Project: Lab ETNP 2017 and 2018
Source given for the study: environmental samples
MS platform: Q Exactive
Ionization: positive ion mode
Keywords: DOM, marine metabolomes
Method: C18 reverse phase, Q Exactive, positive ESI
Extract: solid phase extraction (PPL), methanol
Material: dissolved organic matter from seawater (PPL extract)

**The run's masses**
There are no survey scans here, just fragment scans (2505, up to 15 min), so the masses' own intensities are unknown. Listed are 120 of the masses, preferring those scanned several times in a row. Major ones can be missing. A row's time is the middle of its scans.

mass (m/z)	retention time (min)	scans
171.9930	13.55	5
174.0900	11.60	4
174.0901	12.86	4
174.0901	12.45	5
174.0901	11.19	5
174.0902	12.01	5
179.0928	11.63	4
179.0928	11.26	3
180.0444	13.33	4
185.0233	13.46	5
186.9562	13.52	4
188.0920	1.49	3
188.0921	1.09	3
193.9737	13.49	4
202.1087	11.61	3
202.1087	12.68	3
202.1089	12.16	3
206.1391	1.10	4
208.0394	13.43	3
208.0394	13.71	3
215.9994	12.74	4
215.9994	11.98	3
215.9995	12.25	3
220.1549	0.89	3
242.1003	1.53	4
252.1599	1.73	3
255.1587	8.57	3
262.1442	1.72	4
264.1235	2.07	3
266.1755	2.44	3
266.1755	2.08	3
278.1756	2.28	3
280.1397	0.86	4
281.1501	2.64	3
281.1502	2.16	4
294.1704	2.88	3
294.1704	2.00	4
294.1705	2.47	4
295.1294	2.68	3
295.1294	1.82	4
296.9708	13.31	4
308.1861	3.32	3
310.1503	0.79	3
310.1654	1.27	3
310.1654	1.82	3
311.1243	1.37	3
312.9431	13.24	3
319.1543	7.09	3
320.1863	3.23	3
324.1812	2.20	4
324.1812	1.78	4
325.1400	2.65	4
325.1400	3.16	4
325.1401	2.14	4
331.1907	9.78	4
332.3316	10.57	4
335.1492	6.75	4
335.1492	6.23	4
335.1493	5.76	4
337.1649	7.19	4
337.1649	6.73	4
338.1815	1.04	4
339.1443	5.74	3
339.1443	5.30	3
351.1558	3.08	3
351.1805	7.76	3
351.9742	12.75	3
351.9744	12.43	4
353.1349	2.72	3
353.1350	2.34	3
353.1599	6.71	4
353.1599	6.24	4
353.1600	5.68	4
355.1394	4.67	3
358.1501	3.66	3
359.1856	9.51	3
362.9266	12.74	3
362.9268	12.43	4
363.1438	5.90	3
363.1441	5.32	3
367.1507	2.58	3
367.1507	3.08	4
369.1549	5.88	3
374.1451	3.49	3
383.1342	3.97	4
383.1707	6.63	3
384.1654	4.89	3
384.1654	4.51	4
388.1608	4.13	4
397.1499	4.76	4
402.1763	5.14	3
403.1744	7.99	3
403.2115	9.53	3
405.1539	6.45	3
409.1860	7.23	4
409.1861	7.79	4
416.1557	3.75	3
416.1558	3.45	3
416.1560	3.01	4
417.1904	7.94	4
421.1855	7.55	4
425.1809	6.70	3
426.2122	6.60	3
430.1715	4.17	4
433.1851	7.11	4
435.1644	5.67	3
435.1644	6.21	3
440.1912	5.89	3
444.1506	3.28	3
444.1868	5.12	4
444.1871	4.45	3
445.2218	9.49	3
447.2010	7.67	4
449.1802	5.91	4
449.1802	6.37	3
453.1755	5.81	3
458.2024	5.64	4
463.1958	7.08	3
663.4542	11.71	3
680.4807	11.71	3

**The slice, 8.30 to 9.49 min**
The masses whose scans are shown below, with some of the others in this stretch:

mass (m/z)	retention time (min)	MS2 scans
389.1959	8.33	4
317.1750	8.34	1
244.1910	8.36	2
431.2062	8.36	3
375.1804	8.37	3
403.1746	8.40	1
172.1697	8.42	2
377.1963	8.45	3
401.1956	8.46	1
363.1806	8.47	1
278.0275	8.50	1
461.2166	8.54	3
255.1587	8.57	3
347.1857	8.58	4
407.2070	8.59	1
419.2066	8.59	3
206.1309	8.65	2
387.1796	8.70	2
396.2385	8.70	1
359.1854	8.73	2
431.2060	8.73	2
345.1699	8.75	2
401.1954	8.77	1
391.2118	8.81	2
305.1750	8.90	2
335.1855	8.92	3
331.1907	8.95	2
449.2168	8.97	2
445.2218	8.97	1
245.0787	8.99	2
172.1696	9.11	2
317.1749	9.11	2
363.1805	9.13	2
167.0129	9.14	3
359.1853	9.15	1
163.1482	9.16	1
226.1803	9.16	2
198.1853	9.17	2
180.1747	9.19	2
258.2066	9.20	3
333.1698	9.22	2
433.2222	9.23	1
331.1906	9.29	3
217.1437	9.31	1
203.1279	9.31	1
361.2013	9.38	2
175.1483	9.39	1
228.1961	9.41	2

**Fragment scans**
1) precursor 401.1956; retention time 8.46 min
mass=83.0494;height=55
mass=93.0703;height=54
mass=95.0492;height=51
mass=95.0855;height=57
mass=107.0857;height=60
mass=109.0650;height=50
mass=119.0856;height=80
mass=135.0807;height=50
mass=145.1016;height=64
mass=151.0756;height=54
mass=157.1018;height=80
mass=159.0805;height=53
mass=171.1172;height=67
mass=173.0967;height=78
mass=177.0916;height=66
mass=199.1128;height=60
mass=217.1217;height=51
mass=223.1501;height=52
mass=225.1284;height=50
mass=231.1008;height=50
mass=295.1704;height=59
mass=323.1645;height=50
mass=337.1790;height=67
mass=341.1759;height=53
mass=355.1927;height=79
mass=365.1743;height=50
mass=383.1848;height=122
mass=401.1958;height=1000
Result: Ion formula C23H29O6+; adduct and structure open. Confidence 0.99.
Fragment ions: 83.0494 C5H7O+; 93.0703 C7H9+; 95.0492 C6H7O+; 95.0855 C7H11+; 107.0857 C8H11+; 109.0650 C7H9O+; 119.0856 C9H11+; 135.0807 C9H11O+; 145.1016 C11H13+; 151.0756 C9H11O2+; 157.1018 C12H13+; 159.0805 C11H11O+; 171.1172 C13H15+; 173.0967 C12H13O+; 177.0916 C11H13O2+; 199.1128 C14H15O+; 217.1217 C14H17O2+; 225.1284 C16H17O+; 295.1704 C20H23O2+; 323.1645 C21H23O3+; 337.1790 C22H25O3+; 341.1759 C21H25O4+; 365.1743 C23H25O4+; 383.1848 C23H27O5+; 401.1958 C23H29O6+ precursor

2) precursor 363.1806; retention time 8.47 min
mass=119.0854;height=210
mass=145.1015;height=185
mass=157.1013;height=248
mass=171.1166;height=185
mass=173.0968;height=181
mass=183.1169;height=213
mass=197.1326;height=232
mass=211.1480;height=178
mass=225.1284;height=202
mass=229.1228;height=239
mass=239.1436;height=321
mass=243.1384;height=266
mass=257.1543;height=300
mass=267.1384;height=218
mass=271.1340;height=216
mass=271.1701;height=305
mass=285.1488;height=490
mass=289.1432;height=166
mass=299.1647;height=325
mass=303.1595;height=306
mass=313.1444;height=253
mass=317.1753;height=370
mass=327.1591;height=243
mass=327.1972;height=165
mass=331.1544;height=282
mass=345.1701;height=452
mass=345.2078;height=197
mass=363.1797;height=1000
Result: Ion formula C20H27O6+; adduct and structure open. Confidence 1.00.
Fragment ions: 119.0854 C9H11+; 145.1015 C11H13+; 157.1013 C12H13+; 171.1166 C13H15+; 173.0968 C12H13O+; 183.1169 C14H15+; 197.1326 C15H17+; 211.1480 C16H19+; 225.1284 C16H17O+; 229.1228 C15H17O2+; 239.1436 C17H19O+; 243.1384 C16H19O2+; 257.1543 C17H21O2+; 267.1384 C18H19O2+; 271.1340 C17H19O3+; 271.1701 C18H23O2+; 285.1488 C18H21O3+; 289.1432 C17H21O4+; 299.1647 C19H23O3+; 303.1595 C18H23O4+; 313.1444 C19H21O4+; 317.1753 C19H25O4+; 327.1591 C20H23O4+; 331.1544 C19H23O5+; 345.1701 C20H25O5+; 363.1797 C20H27O6+ precursor

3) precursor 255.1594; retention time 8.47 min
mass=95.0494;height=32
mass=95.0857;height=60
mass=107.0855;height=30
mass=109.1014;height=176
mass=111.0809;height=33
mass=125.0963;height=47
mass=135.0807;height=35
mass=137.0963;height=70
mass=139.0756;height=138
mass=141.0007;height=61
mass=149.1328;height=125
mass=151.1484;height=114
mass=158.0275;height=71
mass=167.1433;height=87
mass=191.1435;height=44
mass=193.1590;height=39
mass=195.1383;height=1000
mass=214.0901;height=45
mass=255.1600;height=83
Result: Ion formula C14H23O4+; adduct and structure open. Confidence 0.99.
Fragment ions: 95.0857 C7H11+; 109.1014 C8H13+; 125.0963 C8H13O+; 137.0963 C9H13O+; 139.0756 C8H11O2+; 149.1328 C11H17+; 151.1484 C11H19+; 167.1433 C11H19O+; 191.1435 C13H19O+; 195.1383 C12H19O2+; 255.1600 C14H23O4+ precursor

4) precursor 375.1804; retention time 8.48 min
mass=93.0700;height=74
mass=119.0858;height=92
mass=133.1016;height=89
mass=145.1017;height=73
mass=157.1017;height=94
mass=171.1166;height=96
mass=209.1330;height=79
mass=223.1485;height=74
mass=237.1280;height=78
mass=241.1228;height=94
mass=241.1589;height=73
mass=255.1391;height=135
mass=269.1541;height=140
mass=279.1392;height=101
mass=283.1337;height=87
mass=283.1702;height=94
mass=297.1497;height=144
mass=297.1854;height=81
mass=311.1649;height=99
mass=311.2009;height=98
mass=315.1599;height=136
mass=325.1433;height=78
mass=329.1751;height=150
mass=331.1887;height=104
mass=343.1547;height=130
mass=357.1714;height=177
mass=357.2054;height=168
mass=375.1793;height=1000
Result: Ion formula C21H27O6+; adduct and structure open. Confidence 1.00.
Fragment ions: 93.0700 C7H9+; 119.0858 C9H11+; 133.1016 C10H13+; 145.1017 C11H13+; 157.1017 C12H13+; 171.1166 C13H15+; 209.1330 C16H17+; 223.1485 C17H19+; 237.1280 C17H17O+; 241.1228 C16H17O2+; 241.1589 C17H21O+; 255.1391 C17H19O2+; 269.1541 C18H21O2+; 279.1392 C19H19O2+; 283.1337 C18H19O3+; 283.1702 C19H23O2+; 297.1497 C19H21O3+; 297.1854 C20H25O2+; 311.1649 C20H23O3+; 315.1599 C19H23O4+; 325.1433 C20H21O4+; 329.1751 C20H25O4+; 343.1547 C20H23O5+; 357.1714 C21H25O5+; 375.1793 C21H27O6+ precursor

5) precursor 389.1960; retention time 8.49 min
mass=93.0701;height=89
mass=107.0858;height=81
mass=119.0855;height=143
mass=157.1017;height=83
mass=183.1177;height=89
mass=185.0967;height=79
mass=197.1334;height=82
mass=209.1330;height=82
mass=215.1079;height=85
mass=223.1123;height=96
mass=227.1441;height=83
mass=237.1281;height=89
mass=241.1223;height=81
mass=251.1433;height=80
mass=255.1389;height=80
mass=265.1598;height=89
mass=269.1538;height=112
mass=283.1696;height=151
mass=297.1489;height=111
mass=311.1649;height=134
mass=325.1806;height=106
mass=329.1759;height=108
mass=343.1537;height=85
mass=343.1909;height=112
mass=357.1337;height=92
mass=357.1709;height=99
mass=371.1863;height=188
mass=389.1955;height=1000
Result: Ion formula C22H29O6+; adduct and structure open. Confidence 1.00.
Fragment ions: 93.0701 C7H9+; 107.0858 C8H11+; 119.0855 C9H11+; 157.1017 C12H13+; 183.1177 C14H15+; 185.0967 C13H13O+; 197.1334 C15H17+; 209.1330 C16H17+; 215.1079 C14H15O2+; 223.1123 C16H15O+; 227.1441 C16H19O+; 237.1281 C17H17O+; 241.1223 C16H17O2+; 251.1433 C18H19O+; 255.1389 C17H19O2+; 265.1598 C19H21O+; 269.1538 C18H21O2+; 283.1696 C19H23O2+; 297.1489 C19H21O3+; 311.1649 C20H23O3+; 325.1806 C21H25O3+; 329.1759 C20H25O4+; 343.1537 C20H23O5+; 343.1909 C21H27O4+; 357.1709 C21H25O5+; 371.1863 C22H27O5+; 389.1955 C22H29O6+ precursor

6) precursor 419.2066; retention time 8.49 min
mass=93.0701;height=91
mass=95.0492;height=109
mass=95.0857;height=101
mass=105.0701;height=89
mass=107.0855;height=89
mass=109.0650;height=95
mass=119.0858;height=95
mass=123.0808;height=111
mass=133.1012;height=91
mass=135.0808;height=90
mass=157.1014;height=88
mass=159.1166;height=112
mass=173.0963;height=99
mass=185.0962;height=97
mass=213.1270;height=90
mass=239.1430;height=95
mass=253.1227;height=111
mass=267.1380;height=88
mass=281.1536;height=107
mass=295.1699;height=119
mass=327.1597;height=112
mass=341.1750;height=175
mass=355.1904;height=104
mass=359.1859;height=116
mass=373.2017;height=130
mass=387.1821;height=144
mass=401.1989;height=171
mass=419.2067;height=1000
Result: Ion formula C23H31O7+; adduct and structure open. Confidence 0.99.
Fragment ions: 93.0701 C7H9+; 95.0492 C6H7O+; 95.0857 C7H11+; 105.0701 C8H9+; 107.0855 C8H11+; 109.0650 C7H9O+; 119.0858 C9H11+; 123.0808 C8H11O+; 133.1012 C10H13+; 135.0808 C9H11O+; 157.1014 C12H13+; 159.1166 C12H15+; 173.0963 C12H13O+; 185.0962 C13H13O+; 213.1270 C15H17O+; 239.1430 C17H19O+; 253.1227 C17H17O2+; 267.1380 C18H19O2+; 281.1536 C19H21O2+; 295.1699 C20H23O2+; 327.1597 C20H23O4+; 341.1750 C21H25O4+; 355.1904 C22H27O4+; 359.1859 C21H27O5+; 373.2017 C22H29O5+; 387.1821 C22H27O6+; 419.2067 C23H31O7+ precursor

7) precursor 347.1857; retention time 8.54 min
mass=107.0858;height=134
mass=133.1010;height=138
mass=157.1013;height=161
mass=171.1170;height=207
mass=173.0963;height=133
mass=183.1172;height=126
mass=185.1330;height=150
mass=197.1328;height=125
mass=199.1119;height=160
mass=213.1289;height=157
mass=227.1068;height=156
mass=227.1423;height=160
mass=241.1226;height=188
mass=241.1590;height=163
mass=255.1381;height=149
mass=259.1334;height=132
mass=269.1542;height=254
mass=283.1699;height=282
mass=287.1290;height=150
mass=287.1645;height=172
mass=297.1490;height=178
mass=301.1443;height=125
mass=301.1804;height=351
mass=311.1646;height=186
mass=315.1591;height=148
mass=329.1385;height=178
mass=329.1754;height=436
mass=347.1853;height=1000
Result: Ion formula C20H27O5+; adduct and structure open. Confidence 0.99.
Fragment ions: 107.0858 C8H11+; 133.1010 C10H13+; 157.1013 C12H13+; 171.1170 C13H15+; 173.0963 C12H13O+; 183.1172 C14H15+; 185.1330 C14H17+; 197.1328 C15H17+; 199.1119 C14H15O+; 227.1068 C15H15O2+; 241.1226 C16H17O2+; 241.1590 C17H21O+; 255.1381 C17H19O2+; 259.1334 C16H19O3+; 269.1542 C18H21O2+; 283.1699 C19H23O2+; 287.1290 C17H19O4+; 287.1645 C18H23O3+; 297.1490 C19H21O3+; 301.1443 C18H21O4+; 301.1804 C19H25O3+; 311.1646 C20H23O3+; 315.1591 C19H23O4+; 329.1754 C20H25O4+; 347.1853 C20H27O5+ precursor

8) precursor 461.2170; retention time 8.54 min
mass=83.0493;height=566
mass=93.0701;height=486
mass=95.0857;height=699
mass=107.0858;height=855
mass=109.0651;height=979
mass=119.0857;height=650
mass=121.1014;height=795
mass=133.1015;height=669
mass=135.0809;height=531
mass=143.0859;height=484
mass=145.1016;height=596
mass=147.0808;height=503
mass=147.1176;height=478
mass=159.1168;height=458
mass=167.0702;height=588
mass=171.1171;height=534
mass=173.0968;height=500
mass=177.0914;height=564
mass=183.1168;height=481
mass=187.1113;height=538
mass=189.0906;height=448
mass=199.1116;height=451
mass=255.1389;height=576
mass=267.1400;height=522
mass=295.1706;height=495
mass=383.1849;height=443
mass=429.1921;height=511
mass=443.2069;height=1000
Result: C25H33O8+; most likely C25H32O8 as [M+H]+. No structure assigned. Confidence 0.83.
Fragment ions: 83.0493 C5H7O+; 93.0701 C7H9+; 95.0857 C7H11+; 107.0858 C8H11+; 109.0651 C7H9O+; 119.0857 C9H11+; 121.1014 C9H13+; 133.1015 C10H13+; 135.0809 C9H11O+; 143.0859 C11H11+; 145.1016 C11H13+; 147.0808 C10H11O+; 147.1176 C11H15+; 159.1168 C12H15+; 167.0702 C9H11O3+; 171.1171 C13H15+; 173.0968 C12H13O+; 177.0914 C11H13O2+; 183.1168 C14H15+; 187.1113 C13H15O+; 189.0906 C12H13O2+; 199.1116 C14H15O+; 255.1389 C17H19O2+; 295.1706 C20H23O2+; 383.1849 C23H27O5+; 429.1921 C24H29O7+; 443.2069 C25H31O7+

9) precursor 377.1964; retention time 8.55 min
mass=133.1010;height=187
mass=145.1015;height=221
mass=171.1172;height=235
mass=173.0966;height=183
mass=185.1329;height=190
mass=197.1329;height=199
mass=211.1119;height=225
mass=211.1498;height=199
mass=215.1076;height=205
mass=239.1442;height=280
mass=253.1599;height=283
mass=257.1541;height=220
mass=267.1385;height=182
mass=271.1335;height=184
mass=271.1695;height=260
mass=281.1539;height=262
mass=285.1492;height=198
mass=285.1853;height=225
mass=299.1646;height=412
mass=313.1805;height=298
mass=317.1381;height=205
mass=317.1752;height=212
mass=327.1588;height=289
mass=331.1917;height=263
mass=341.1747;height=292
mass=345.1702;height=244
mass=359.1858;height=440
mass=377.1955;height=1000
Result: C21H29O6+; most likely C21H28O6 as [M+H]+. No structure assigned. Confidence 0.92.
Fragment ions: 133.1010 C10H13+; 145.1015 C11H13+; 171.1172 C13H15+; 173.0966 C12H13O+; 185.1329 C14H17+; 197.1329 C15H17+; 211.1119 C15H15O+; 215.1076 C14H15O2+; 239.1442 C17H19O+; 253.1599 C18H21O+; 257.1541 C17H21O2+; 267.1385 C18H19O2+; 271.1335 C17H19O3+; 271.1695 C18H23O2+; 281.1539 C19H21O2+; 285.1492 C18H21O3+; 285.1853 C19H25O2+; 299.1646 C19H23O3+; 313.1805 C20H25O3+; 317.1381 C18H21O5+; 317.1752 C19H25O4+; 327.1588 C20H23O4+; 331.1917 C20H27O4+; 341.1747 C21H25O4+; 345.1702 C20H25O5+; 359.1858 C21H27O5+; 377.1955 C21H29O6+ precursor

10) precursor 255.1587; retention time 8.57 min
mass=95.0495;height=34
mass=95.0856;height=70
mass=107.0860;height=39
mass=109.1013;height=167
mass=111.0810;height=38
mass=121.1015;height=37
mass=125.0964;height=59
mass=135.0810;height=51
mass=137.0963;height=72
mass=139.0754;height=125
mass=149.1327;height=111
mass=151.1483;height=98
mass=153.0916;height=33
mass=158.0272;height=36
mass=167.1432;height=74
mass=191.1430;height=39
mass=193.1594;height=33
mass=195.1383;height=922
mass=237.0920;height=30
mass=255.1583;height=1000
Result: Ion formula C14H23O4+; adduct and structure open. Confidence 0.99.
Fragment ions: 95.0856 C7H11+; 107.0860 C8H11+; 109.1013 C8H13+; 111.0810 C7H11O+; 121.1015 C9H13+; 125.0964 C8H13O+; 135.0810 C9H11O+; 137.0963 C9H13O+; 139.0754 C8H11O2+; 149.1327 C11H17+; 151.1483 C11H19+; 167.1432 C11H19O+; 191.1430 C13H19O+; 195.1383 C12H19O2+; 255.1583 C14H23O4+ precursor

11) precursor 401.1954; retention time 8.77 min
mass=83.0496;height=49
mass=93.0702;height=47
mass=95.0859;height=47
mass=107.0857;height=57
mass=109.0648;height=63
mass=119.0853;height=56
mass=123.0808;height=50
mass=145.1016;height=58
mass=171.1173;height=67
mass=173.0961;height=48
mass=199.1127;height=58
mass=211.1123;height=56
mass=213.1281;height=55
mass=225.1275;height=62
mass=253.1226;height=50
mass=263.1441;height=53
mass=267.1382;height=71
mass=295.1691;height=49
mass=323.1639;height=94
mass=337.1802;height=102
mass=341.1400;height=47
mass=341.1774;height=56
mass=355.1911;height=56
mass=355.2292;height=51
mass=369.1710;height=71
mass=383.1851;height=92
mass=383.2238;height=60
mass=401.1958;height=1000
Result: Best ion formula, uncertain: C23H29O6+. Confidence 0.74.
Fragment ions: 83.0496 C5H7O+; 93.0702 C7H9+; 95.0859 C7H11+; 107.0857 C8H11+; 109.0648 C7H9O+; 119.0853 C9H11+; 123.0808 C8H11O+; 145.1016 C11H13+; 171.1173 C13H15+; 173.0961 C12H13O+; 199.1127 C14H15O+; 211.1123 C15H15O+; 213.1281 C15H17O+; 225.1275 C16H17O+; 253.1226 C17H17O2+; 263.1441 C19H19O+; 267.1382 C18H19O2+; 295.1691 C20H23O2+; 323.1639 C21H23O3+; 337.1802 C22H25O3+; 341.1400 C20H21O5+; 355.1911 C22H27O4+; 369.1710 C22H25O5+; 383.1851 C23H27O5+; 401.1958 C23H29O6+ precursor

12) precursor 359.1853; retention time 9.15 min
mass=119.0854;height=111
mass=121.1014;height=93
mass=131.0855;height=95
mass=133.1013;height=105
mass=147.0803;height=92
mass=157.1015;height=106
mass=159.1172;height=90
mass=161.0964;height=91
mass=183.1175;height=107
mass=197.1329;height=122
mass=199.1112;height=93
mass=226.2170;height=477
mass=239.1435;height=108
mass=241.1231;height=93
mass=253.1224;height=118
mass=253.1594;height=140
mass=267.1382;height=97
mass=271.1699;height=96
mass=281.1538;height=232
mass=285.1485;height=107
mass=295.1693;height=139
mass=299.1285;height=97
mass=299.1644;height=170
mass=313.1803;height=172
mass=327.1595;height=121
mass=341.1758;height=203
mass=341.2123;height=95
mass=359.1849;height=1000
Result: Ion formula C21H27O5+; adduct and structure open. Confidence 1.00.
Fragment ions: 119.0854 C9H11+; 121.1014 C9H13+; 131.0855 C10H11+; 133.1013 C10H13+; 147.0803 C10H11O+; 157.1015 C12H13+; 159.1172 C12H15+; 161.0964 C11H13O+; 183.1175 C14H15+; 197.1329 C15H17+; 199.1112 C14H15O+; 239.1435 C17H19O+; 241.1231 C16H17O2+; 253.1224 C17H17O2+; 253.1594 C18H21O+; 267.1382 C18H19O2+; 271.1699 C18H23O2+; 281.1538 C19H21O2+; 285.1485 C18H21O3+; 295.1693 C20H23O2+; 299.1285 C18H19O4+; 299.1644 C19H23O3+; 313.1803 C20H25O3+; 327.1595 C20H23O4+; 341.1758 C21H25O4+; 359.1849 C21H27O5+ precursor

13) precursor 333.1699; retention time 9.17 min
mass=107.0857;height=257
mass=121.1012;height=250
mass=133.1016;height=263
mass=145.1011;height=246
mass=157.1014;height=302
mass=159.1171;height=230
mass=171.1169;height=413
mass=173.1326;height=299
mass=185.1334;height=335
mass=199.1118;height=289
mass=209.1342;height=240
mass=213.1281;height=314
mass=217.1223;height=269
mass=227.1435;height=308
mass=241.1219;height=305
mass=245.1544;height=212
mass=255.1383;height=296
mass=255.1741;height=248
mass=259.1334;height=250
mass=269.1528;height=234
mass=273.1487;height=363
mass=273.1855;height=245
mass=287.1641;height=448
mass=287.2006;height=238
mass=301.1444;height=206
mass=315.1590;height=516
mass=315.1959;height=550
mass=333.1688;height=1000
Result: Ion formula C19H25O5+; adduct and structure open. Confidence 0.99.
Fragment ions: 107.0857 C8H11+; 121.1012 C9H13+; 133.1016 C10H13+; 145.1011 C11H13+; 157.1014 C12H13+; 159.1171 C12H15+; 171.1169 C13H15+; 173.1326 C13H17+; 185.1334 C14H17+; 199.1118 C14H15O+; 213.1281 C15H17O+; 217.1223 C14H17O2+; 227.1435 C16H19O+; 241.1219 C16H17O2+; 245.1544 C16H21O2+; 255.1383 C17H19O2+; 255.1741 C18H23O+; 259.1334 C16H19O3+; 273.1487 C17H21O3+; 287.1641 C18H23O3+; 301.1444 C18H21O4+; 315.1590 C19H23O4+; 333.1688 C19H25O5+ precursor

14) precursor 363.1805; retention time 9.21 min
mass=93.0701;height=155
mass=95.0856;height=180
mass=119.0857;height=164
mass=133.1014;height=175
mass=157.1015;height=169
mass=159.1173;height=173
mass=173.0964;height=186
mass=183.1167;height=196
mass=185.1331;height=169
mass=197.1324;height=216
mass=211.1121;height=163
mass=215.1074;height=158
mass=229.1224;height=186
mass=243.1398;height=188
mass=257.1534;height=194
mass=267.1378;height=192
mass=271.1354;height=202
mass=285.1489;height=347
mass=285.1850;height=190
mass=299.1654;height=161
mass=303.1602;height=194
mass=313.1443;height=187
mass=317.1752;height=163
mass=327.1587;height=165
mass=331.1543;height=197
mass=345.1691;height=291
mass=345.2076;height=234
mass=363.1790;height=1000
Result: C20H27O6+; most likely C20H26O6 as [M+H]+. No structure assigned. Confidence 0.86.
Fragment ions: 93.0701 C7H9+; 95.0856 C7H11+; 119.0857 C9H11+; 133.1014 C10H13+; 157.1015 C12H13+; 159.1173 C12H15+; 173.0964 C12H13O+; 183.1167 C14H15+; 185.1331 C14H17+; 197.1324 C15H17+; 211.1121 C15H15O+; 215.1074 C14H15O2+; 229.1224 C15H17O2+; 257.1534 C17H21O2+; 267.1378 C18H19O2+; 285.1489 C18H21O3+; 285.1850 C19H25O2+; 299.1654 C19H23O3+; 303.1602 C18H23O4+; 313.1443 C19H21O4+; 317.1752 C19H25O4+; 327.1587 C20H23O4+; 331.1543 C19H23O5+; 345.1691 C20H25O5+; 363.1790 C20H27O6+ precursor

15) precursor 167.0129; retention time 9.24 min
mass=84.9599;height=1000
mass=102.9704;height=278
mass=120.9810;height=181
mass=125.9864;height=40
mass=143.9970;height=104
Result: Likely inorganic or metal-containing ion. Confidence 0.80.

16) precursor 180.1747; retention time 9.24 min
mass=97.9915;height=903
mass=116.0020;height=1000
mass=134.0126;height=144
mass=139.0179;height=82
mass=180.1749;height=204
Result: Ion formula C12H22N+; adduct and structure open. A better scan would help confirm this. Much of the strong signal is not assigned to this ion.

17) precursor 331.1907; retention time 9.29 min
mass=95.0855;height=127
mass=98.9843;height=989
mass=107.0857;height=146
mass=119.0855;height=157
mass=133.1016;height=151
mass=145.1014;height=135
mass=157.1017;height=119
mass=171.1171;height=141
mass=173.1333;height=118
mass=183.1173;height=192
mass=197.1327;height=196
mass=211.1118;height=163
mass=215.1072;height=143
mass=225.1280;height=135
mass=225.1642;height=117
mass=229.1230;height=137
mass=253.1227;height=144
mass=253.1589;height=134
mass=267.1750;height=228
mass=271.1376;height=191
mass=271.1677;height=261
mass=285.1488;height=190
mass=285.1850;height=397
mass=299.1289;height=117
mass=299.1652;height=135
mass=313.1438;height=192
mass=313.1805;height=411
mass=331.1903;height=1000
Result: Ion formula C20H27O4+; adduct and structure open. Confidence 1.00.
Fragment ions: 95.0855 C7H11+; 107.0857 C8H11+; 119.0855 C9H11+; 133.1016 C10H13+; 145.1014 C11H13+; 157.1017 C12H13+; 171.1171 C13H15+; 173.1333 C13H17+; 183.1173 C14H15+; 197.1327 C15H17+; 211.1118 C15H15O+; 215.1072 C14H15O2+; 225.1280 C16H17O+; 225.1642 C17H21+; 229.1230 C15H17O2+; 253.1227 C17H17O2+; 253.1589 C18H21O+; 267.1750 C19H23O+; 285.1488 C18H21O3+; 285.1850 C19H25O2+; 299.1652 C19H23O3+; 313.1805 C20H25O3+; 331.1903 C20H27O4+ precursor

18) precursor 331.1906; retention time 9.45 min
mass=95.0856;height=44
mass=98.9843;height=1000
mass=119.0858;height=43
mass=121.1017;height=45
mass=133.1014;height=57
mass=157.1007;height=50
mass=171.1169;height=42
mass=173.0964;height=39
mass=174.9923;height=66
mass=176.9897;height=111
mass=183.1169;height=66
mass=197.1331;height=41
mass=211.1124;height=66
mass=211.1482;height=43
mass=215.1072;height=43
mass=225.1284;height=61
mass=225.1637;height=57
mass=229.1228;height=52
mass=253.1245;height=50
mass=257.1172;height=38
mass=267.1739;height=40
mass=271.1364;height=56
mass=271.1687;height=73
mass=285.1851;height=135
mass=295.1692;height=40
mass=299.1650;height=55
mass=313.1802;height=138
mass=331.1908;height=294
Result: Ion formula C20H27O4+; adduct and structure open. Much of the strong signal is not assigned to this ion.

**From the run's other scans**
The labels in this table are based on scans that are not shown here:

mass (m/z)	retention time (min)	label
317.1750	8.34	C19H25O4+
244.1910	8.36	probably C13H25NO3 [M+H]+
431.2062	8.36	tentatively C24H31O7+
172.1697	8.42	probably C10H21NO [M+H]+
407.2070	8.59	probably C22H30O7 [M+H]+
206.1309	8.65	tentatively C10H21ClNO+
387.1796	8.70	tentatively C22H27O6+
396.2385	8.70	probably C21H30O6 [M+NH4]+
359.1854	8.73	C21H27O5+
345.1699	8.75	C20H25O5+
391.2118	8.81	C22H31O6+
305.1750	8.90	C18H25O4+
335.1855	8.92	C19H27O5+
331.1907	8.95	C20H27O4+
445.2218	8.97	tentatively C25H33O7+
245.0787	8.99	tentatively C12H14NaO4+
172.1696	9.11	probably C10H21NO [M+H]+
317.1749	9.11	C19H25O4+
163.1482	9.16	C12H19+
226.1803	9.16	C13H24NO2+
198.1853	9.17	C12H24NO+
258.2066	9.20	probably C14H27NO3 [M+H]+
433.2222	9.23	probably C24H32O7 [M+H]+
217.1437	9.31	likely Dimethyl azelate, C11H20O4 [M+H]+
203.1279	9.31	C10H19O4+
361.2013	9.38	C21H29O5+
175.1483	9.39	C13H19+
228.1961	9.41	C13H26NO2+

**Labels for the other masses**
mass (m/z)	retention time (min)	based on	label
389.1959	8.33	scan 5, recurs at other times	C22H29O6+ (perhaps background, or a peak's tail)
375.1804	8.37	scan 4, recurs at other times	C21H27O6+ (perhaps background, or a peak's tail)
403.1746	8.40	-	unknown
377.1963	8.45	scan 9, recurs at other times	probably C21H28O6 [M+H]+ (perhaps background, or a peak's tail)
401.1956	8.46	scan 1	C23H29O6+
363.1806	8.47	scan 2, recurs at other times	C20H27O6+ (perhaps background, or a peak's tail)
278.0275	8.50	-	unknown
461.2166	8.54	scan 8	probably C25H32O8 [M+H]+
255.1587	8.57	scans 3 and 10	C14H23O4+
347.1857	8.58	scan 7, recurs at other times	C20H27O5+ (perhaps background, or a peak's tail)
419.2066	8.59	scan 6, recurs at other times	C23H31O7+ (perhaps background, or a peak's tail)
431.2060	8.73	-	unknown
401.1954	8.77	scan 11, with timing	tentatively C23H29O6+, though it may just be [M+Na]+ of the molecule that gives 396.2385 (C21H30O6)
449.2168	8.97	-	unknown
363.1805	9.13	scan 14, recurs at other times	probably C20H26O6 [M+H]+ (perhaps background, or a peak's tail)
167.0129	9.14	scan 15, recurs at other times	probably an inorganic or metal-containing ion (perhaps background, or a peak's tail)
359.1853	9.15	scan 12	C21H27O5+
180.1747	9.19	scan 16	probably C12H22N+ (the spectrum may be mixed)
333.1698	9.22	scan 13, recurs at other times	C19H25O5+ (perhaps background, or a peak's tail)
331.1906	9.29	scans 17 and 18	C20H27O4+